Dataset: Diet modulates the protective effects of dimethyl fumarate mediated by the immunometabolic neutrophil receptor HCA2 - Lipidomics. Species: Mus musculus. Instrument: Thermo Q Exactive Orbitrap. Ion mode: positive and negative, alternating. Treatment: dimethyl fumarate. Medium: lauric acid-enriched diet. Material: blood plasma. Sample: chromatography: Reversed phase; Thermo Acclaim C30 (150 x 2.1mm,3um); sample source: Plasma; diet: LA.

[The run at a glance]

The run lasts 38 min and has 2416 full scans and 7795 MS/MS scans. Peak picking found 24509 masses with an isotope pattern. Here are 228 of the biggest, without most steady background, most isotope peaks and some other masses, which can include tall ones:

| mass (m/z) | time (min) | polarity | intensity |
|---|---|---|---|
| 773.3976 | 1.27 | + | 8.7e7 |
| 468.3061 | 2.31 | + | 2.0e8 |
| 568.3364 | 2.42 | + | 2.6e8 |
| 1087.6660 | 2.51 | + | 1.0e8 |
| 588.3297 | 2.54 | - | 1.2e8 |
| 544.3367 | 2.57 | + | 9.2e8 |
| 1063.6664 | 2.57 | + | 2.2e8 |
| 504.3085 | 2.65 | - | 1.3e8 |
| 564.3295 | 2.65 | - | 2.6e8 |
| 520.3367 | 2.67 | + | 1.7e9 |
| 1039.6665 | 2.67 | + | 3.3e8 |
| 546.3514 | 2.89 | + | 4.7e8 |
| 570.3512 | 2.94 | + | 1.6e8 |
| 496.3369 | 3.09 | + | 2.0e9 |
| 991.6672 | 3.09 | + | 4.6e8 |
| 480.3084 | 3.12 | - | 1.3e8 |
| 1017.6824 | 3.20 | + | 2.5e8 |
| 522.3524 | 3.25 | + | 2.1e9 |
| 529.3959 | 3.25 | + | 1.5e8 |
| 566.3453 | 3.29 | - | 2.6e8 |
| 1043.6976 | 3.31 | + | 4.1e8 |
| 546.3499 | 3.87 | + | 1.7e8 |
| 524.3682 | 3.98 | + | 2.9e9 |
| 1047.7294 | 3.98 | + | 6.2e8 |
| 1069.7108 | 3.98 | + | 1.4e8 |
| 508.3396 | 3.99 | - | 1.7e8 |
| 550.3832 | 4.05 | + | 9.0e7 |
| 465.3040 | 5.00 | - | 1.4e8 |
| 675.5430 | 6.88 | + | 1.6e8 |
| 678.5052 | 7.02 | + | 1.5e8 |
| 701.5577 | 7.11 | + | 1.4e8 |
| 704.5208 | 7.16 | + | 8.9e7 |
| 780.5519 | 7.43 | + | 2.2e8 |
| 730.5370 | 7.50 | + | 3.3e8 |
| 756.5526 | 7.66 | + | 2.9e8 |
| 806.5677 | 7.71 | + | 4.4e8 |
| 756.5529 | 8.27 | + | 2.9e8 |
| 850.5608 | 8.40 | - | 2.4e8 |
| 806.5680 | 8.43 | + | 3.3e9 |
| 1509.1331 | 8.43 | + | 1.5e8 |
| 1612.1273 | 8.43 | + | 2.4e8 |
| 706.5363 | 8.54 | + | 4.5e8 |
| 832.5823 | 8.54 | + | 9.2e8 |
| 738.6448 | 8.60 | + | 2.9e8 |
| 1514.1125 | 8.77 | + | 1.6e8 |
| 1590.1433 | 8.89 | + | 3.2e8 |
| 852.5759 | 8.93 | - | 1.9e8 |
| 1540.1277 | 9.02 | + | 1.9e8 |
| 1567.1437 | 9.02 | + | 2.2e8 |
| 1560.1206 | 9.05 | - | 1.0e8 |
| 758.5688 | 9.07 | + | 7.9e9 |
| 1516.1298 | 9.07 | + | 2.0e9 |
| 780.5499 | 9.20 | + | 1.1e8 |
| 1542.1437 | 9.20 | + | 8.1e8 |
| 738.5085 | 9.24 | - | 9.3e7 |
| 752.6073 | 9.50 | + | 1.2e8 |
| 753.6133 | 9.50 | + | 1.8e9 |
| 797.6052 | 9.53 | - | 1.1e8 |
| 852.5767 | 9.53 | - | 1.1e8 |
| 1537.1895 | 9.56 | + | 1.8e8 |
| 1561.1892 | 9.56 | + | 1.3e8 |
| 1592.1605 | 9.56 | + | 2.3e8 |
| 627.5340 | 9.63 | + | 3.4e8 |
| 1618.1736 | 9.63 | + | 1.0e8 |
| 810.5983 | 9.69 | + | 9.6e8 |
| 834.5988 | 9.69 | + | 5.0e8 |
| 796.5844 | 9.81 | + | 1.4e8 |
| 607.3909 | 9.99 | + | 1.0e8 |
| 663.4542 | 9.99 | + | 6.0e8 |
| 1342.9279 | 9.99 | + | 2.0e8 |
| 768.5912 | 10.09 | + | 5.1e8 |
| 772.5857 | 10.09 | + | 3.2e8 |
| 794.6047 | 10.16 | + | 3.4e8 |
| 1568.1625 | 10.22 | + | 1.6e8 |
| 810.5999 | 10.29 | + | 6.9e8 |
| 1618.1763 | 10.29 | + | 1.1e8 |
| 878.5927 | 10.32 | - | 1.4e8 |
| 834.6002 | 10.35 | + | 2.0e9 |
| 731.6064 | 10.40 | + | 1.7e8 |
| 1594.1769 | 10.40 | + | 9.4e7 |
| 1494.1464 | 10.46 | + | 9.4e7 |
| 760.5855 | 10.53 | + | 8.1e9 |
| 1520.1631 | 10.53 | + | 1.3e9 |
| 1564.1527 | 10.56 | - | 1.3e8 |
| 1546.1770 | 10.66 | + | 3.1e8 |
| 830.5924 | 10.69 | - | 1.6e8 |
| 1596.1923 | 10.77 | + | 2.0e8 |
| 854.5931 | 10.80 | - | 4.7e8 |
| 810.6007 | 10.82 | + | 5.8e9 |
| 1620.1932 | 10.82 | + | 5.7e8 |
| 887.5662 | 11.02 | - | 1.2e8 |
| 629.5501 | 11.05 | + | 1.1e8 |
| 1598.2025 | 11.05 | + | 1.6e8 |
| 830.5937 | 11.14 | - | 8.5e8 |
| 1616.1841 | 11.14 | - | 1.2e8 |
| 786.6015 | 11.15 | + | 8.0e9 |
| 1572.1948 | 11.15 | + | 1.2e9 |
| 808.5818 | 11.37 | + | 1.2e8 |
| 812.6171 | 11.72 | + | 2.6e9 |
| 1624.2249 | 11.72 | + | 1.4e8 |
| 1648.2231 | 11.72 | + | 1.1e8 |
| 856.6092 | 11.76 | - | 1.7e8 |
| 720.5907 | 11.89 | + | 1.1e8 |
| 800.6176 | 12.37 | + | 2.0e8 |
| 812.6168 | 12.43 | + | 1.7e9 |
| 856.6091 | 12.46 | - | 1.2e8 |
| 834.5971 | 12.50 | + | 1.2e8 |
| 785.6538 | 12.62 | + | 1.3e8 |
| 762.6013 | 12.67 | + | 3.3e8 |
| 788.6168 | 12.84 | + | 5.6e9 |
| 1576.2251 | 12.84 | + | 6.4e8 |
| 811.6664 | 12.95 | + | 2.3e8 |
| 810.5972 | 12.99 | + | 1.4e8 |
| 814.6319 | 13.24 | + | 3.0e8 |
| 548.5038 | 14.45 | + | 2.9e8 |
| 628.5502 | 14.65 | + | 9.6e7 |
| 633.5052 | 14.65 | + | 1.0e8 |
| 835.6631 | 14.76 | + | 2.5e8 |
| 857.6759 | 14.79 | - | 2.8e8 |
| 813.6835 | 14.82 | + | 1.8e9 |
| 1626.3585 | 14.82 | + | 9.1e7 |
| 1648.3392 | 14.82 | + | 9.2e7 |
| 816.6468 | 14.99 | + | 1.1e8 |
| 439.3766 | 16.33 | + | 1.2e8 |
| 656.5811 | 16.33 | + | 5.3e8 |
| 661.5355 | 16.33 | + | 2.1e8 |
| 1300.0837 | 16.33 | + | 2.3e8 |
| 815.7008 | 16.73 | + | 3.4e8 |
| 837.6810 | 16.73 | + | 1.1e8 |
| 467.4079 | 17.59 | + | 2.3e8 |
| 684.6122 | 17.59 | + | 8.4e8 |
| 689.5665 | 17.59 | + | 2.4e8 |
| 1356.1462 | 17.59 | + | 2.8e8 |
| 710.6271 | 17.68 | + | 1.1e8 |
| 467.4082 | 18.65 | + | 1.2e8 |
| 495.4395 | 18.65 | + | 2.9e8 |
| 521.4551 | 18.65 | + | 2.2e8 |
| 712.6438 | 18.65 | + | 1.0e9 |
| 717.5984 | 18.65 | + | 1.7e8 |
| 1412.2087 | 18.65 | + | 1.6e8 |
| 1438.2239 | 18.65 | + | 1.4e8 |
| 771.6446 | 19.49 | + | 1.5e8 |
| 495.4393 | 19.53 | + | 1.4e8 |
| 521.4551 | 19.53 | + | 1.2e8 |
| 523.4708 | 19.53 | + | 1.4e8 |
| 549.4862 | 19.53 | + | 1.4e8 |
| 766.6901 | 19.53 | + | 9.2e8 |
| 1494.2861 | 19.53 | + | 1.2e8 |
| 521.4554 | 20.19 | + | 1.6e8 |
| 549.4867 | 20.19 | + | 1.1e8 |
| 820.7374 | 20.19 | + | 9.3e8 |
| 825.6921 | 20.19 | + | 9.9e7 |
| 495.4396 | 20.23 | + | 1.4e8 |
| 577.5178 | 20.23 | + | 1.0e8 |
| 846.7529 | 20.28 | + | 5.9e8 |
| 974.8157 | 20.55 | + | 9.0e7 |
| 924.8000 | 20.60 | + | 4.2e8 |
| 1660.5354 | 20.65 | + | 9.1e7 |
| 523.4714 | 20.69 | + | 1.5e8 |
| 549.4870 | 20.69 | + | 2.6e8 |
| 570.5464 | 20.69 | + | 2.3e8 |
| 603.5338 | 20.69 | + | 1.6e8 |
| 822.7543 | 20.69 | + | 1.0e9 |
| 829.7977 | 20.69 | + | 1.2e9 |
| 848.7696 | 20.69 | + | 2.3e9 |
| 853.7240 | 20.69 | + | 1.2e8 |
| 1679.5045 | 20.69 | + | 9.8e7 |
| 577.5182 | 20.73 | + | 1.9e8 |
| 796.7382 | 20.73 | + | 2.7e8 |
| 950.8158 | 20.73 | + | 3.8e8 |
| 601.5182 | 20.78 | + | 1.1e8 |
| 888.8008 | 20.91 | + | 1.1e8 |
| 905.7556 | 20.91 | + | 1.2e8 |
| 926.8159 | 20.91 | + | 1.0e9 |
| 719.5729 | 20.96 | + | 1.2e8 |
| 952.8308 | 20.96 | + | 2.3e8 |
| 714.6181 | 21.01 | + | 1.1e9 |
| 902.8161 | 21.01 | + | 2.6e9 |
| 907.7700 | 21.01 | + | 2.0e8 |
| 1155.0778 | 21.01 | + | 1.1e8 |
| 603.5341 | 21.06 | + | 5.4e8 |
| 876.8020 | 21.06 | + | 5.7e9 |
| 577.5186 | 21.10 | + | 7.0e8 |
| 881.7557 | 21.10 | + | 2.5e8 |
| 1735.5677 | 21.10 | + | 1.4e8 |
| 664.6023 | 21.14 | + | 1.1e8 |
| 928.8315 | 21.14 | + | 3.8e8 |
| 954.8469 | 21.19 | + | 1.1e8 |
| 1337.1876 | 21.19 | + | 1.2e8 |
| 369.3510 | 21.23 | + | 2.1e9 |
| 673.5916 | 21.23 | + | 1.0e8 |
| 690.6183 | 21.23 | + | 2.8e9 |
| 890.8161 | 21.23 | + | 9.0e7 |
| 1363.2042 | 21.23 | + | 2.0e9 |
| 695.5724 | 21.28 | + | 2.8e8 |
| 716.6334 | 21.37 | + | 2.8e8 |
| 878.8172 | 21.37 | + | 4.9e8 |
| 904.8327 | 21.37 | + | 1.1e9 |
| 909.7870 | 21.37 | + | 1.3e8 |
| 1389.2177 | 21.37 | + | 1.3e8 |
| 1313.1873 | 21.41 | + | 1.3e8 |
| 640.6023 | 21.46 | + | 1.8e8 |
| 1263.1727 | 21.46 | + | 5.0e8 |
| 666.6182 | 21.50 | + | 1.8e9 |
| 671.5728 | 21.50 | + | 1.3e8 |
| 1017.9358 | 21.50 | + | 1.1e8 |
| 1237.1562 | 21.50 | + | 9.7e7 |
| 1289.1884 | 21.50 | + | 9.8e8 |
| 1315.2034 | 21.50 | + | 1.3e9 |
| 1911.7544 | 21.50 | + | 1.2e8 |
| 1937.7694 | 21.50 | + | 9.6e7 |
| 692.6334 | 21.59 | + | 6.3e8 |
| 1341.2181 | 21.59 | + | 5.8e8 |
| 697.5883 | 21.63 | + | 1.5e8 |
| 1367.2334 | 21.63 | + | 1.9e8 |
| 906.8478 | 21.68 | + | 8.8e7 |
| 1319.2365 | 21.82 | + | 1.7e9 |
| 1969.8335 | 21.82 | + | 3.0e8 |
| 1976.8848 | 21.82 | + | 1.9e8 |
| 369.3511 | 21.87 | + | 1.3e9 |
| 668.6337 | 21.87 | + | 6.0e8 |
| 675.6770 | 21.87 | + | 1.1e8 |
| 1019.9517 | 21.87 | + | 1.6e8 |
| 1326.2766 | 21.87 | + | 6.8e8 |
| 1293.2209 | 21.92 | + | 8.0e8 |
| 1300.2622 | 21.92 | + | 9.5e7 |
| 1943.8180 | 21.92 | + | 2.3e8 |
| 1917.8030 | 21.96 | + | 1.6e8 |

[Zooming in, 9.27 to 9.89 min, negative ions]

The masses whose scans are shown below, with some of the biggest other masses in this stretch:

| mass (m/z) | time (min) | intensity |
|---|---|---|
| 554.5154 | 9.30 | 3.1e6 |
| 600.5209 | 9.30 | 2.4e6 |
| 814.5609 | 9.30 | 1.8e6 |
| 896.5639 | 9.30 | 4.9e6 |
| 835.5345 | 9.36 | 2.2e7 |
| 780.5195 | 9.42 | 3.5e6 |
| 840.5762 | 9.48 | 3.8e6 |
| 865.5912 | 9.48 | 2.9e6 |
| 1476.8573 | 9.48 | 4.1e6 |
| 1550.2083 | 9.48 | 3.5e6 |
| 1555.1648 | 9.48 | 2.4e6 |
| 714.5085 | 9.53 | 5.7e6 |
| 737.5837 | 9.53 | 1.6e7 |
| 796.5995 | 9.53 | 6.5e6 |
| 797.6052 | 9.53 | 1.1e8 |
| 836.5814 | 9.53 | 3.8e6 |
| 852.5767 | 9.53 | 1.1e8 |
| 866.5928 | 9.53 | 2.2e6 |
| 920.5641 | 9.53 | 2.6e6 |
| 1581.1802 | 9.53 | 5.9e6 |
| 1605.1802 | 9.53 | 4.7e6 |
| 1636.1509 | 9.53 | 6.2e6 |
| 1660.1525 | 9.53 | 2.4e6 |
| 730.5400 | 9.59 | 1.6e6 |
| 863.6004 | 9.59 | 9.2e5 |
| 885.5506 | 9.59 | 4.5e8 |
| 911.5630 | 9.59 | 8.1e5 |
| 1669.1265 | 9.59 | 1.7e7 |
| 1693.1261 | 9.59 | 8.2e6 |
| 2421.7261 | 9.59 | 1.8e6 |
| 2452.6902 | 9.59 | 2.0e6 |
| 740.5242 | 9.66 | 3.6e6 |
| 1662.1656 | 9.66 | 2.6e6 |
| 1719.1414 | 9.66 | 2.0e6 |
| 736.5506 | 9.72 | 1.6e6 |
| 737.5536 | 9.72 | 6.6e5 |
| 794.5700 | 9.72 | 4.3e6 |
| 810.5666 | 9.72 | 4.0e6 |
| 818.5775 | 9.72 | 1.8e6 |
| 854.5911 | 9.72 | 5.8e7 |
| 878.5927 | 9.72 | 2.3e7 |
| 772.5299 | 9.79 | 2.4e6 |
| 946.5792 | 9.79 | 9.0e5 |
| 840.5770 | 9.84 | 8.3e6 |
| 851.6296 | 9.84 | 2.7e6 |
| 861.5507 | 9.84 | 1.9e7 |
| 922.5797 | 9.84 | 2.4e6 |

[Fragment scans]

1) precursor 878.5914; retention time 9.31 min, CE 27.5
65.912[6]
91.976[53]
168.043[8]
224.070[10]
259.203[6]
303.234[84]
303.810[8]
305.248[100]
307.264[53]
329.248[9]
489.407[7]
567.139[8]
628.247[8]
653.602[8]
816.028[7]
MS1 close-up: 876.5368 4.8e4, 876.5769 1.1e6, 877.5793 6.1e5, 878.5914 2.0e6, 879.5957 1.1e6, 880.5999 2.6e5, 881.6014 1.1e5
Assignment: Composition C49H85NO10P-; not identified further. Confidence 0.99. Class: Glycerophospholipids.
Peaks: 168.043 = C4H11NO4P-; 224.070 = C7H15NO5P-; 303.234 = C20H31O2-; 305.248 = C20H33O2-; 307.264 = C20H35O2-; 329.248 = C22H33O2-; 489.407 = C28H58O4P-

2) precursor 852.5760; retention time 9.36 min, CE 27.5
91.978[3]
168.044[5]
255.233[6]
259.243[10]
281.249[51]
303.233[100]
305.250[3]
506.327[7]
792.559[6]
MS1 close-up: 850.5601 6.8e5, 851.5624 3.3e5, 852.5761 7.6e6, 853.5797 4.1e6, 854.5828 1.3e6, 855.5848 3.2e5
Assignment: Lipid: PC 18:1_20:4 (C46H82NO8P, [M+HCOO]-).
Peaks: 168.044 = C4H11NO4P-; 255.233 = C16H31O2-; 259.243 = C19H31-; 281.249 = C18H33O2-; 303.233 = C20H31O2-; 506.327 = C25H49NO7P-; 792.559 = C45H79NO8P- (C2H4O2 lost)

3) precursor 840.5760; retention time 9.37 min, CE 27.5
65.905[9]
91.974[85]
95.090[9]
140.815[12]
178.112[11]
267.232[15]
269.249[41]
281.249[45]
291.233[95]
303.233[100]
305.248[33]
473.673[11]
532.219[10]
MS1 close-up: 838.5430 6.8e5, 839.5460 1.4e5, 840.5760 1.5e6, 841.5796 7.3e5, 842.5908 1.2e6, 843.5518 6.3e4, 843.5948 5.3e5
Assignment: Ion formula probably C46H83NO10P-.
Peaks: 267.232 = C17H31O2-; 269.249 = C17H33O2-; 281.249 = C18H33O2-; 291.233 = C19H31O2-; 303.233 = C20H31O2-; 305.248 = C20H33O2-

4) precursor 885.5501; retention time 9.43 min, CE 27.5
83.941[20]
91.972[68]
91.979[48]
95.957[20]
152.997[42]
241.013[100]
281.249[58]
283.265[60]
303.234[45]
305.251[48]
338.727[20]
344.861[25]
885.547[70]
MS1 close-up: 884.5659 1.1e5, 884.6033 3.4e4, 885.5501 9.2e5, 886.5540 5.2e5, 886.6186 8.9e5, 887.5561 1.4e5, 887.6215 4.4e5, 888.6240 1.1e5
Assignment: Level 3: PI 38:4 | C47H83O13P | [M-H]-.
Peaks: 152.997 = C3H6O5P-; 241.013 = C6H10O8P-; 281.249 = C18H33O2-; 283.265 = C18H35O2-; 303.234 = C20H31O2-; 305.251 = C20H33O2-; 885.547 = C47H82O13P- precursor

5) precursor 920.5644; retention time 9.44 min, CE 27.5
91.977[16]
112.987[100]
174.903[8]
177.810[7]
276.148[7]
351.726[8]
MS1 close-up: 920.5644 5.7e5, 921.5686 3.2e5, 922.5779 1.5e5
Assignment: Appears at about the same time as scan 2, and together they fit one molecule, C46H82NO8P, as [M+HCOO]- there and [M+HCOO+HCOONa]- here. So this ion is probably C48H84NNaO12P-.
Peaks: 276.148 = C12H22NO6-

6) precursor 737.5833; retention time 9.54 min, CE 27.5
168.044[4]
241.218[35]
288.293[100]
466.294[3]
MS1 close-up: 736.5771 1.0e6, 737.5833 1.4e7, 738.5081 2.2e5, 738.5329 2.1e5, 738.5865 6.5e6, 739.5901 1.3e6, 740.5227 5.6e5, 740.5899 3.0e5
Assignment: Tentative formulas, best first: C39H82N2O8P-, score 0.21. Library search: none.

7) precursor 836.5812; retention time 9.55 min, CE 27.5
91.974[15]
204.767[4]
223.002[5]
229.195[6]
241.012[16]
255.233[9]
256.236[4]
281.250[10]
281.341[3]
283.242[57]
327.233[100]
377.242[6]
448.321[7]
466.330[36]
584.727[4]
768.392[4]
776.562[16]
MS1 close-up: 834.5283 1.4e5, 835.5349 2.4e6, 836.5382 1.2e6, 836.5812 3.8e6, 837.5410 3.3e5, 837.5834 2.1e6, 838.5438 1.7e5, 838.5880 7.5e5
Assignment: Likely the lipid PC O-38:6 (C46H82NO7P, [M+HCOO]-). Confidence 0.74.
Peaks: 223.002 = C6H8O7P-; 241.012 = C6H10O8P-; 255.233 = C16H31O2-; 281.250 = C18H33O2-; 283.242 = C21H31-; 776.562 = C45H79NO7P- (C2H4O2 lost)

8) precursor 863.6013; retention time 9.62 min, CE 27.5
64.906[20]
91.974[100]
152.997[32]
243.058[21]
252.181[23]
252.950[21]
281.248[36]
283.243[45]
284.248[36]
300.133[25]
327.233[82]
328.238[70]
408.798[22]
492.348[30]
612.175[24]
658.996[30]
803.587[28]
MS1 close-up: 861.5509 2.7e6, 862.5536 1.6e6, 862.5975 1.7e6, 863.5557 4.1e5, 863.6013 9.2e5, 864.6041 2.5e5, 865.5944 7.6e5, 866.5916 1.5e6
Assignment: Likely the lipid PC O-40:7 (C48H84NO7P, [M+HCOO]-). The selected precursor is its M+1 isotope peak. Confidence 0.80.

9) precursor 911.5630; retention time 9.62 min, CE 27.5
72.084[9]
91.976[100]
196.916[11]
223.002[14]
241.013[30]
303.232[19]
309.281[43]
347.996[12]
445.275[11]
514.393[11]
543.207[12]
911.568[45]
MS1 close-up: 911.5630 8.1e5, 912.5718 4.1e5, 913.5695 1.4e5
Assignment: Level 3: PI 20:1_20:4 | C49H85O13P | [M-H]-.
Peaks: 223.002 = C6H8O7P-; 241.013 = C6H10O8P-; 303.232 = C20H31O2-; 309.281 = C20H37O2-; 911.568 = C49H84O13P- precursor

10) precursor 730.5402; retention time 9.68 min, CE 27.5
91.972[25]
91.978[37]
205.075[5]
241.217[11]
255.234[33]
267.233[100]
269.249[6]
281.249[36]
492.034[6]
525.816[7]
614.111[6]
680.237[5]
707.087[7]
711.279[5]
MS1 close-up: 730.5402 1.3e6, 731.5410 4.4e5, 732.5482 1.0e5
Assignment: Ion C40H77NO8P-, likely [M-H]- of C40H78NO8P; structure open. Confidence 0.89. Class: Glycerophospholipids.
Peaks: 241.217 = C15H29O2-; 255.234 = C16H31O2-; 267.233 = C17H31O2-; 269.249 = C17H33O2-; 281.249 = C18H33O2-

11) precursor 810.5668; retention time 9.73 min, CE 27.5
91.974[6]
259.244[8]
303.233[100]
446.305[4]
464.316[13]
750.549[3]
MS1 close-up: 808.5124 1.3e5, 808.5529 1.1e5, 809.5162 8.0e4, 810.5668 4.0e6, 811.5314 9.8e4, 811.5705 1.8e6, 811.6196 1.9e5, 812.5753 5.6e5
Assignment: A weak lead: PC O-36:5, C44H80NO7P, [M+HCOO]-. Confidence 0.54.
Peaks: 259.244 = C19H31-; 303.233 = C20H31O2-; 464.316 = C23H47NO6P-

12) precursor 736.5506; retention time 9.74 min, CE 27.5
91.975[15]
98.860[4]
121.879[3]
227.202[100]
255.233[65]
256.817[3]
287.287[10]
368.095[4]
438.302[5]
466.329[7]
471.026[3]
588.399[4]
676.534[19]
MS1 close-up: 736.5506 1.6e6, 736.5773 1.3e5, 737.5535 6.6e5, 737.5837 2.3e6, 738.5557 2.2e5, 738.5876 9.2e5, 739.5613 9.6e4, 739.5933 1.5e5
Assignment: Composition C39H79NO9P-; not identified further. Confidence 0.97. Class: Glycerophospholipids.
Peaks: 227.202 = C14H27O2-; 255.233 = C16H31O2-; 438.302 = C21H45NO6P-; 466.329 = C23H49NO6P-; 676.534 = C37H75NO7P- (C2H4O2 lost)

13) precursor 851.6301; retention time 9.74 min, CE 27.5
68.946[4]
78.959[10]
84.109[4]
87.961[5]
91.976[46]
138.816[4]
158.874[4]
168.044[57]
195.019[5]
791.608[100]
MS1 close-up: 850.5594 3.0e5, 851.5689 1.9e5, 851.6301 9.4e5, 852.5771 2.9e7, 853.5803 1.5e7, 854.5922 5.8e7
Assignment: A weak lead: SM 42:5;O2, C47H87N2O6P, [M+HCOO]-. Confidence 0.63.
Peaks: 78.959 = O3P-; 168.044 = C4H11NO4P-; 195.019 = C4H8N2O5P-; 791.608 = C46H84N2O6P- (C2H4O2 lost)

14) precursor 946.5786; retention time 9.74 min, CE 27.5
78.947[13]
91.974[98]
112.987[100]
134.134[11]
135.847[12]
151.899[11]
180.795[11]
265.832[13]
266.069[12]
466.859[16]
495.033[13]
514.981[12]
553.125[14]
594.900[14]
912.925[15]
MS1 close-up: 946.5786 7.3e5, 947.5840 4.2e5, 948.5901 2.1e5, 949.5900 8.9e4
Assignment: Ion formula probably C50H86NNaO12P-. This ion alone may not settle the call.

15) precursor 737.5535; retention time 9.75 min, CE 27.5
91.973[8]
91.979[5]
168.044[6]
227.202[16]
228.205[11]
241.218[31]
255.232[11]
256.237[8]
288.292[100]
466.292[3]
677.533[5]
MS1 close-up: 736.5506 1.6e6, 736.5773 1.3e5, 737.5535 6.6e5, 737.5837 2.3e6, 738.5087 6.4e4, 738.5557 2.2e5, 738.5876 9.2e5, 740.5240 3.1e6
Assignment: Likely the lipid PC O-30:0 (C38H78NO7P, [M+HCOO]-). The selected precursor is its M+1 isotope peak. Confidence 0.73. The spectrum may be mixed.

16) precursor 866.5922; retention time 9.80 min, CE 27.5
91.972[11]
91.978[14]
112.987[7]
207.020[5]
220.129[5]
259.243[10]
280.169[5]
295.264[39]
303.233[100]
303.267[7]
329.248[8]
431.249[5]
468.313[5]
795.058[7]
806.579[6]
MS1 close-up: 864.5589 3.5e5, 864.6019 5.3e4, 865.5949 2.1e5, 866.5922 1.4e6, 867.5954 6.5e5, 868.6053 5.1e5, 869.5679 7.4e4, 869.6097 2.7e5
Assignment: The fragments point to phosphatidylcholine: PC 19:1_20:4, C47H84NO8P, [M+HCOO]-. Double-bond positions are not determined.
Peaks: 259.243 = C19H31-; 280.169 = C12H27NO4P-; 295.264 = C19H35O2-; 303.233 = C20H31O2-; 329.248 = C22H33O2-

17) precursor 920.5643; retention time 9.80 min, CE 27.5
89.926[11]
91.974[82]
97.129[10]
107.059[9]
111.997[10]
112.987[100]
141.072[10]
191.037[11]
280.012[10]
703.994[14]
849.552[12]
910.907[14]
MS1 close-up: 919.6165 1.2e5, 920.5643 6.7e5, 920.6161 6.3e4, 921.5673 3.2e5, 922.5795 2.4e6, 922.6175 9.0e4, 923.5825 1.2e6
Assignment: This mass peaks at the same time as that of scan 2, and together they fit one molecule, C46H82NO8P, as [M+HCOO]- there and [M+HCOO+HCOONa]- here. That would make the ion C48H84NNaO12P-.
Peaks: 141.072 = C11H9-; 191.037 = C10H7O4-; 280.012 = C11H6NO8-

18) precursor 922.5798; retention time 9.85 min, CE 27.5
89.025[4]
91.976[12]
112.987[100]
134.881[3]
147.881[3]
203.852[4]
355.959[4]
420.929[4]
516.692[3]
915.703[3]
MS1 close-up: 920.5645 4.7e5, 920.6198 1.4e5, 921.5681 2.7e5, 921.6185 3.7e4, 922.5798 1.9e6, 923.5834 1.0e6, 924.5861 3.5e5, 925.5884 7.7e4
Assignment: Ion formula probably C50H85NO12P-. A better scan would help confirm this. Confidence 0.69.
Peaks: 112.987 = C4HO4-

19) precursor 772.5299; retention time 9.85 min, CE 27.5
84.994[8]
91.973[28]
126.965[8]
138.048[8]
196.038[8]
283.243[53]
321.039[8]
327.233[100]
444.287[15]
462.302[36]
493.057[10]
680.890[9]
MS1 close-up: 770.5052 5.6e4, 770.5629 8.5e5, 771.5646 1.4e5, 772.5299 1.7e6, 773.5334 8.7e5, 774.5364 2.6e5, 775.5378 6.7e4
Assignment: A weak lead: PE O-40:8, C45H76NO7P, [M-H]-. Confidence 0.57.
Peaks: 84.994 = C3HO3-; 196.038 = C5H11NO5P-; 283.243 = C21H31-; 444.287 = C23H43NO5P-

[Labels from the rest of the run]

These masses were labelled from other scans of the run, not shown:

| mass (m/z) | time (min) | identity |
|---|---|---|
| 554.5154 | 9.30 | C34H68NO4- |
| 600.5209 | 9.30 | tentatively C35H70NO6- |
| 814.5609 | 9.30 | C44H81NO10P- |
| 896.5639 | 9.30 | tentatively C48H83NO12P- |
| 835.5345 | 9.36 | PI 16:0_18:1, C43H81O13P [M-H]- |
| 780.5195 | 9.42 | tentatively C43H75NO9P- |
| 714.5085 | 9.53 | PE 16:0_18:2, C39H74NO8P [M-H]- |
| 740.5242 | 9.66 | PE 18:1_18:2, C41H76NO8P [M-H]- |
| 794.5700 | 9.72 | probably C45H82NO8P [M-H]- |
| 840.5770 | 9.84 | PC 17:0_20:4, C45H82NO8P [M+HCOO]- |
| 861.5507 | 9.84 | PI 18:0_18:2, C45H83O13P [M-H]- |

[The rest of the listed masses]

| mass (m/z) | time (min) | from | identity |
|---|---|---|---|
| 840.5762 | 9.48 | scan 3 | tentatively C46H83NO10P- |
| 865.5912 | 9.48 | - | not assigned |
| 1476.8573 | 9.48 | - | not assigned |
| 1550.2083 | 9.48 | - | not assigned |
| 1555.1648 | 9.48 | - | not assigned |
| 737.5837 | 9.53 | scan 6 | not assigned |
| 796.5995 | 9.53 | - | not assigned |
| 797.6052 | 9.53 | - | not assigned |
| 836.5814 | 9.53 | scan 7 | likely PC O-38:6, C46H82NO7P [M+HCOO]- |
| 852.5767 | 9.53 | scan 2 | PC 18:1_20:4, C46H82NO8P [M+HCOO]- |
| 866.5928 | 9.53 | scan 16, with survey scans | probably an isotope peak of 865.5912, and not the ion that its scan alone suggests |
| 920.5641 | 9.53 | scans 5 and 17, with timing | probably [M+HCOO+HCOONa]- of the molecule that gives 852.5767 (PC 18:1_20:4) |
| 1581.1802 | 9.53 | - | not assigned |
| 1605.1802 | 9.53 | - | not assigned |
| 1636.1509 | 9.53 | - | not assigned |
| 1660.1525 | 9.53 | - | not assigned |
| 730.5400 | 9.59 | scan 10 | probably C40H78NO8P [M-H]- |
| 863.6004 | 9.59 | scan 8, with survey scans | probably an isotope peak of 862.5974 |
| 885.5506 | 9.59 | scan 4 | PI 38:4, C47H83O13P [M-H]- |
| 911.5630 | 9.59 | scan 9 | PI 20:1_20:4, C49H85O13P [M-H]- |
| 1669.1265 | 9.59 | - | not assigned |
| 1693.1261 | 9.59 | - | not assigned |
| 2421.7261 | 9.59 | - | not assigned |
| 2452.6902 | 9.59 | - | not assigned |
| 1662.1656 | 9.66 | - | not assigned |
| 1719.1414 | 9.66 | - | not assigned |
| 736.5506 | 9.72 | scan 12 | C39H79NO9P- |
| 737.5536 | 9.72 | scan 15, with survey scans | probably an isotope peak of 736.5506 |
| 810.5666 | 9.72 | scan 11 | tentatively PC O-36:5, C44H80NO7P [M+HCOO]- |
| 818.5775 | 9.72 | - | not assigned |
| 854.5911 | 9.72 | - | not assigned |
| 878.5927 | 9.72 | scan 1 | C49H85NO10P- |
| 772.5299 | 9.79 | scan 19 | tentatively PE O-40:8, C45H76NO7P [M-H]- |
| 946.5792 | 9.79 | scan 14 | tentatively C50H86NNaO12P- |
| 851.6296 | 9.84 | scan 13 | tentatively SM 42:5;O2, C47H87N2O6P [M+HCOO]- |
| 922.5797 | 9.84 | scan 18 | tentatively C50H85NO12P- |

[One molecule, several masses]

- At 9.53 min, 2 masses probably come from one molecule, PC 18:1_20:4 (C46H82NO8P): 852.5767 [M+HCOO]- and 920.5641 [M+HCOO+HCOONa]-.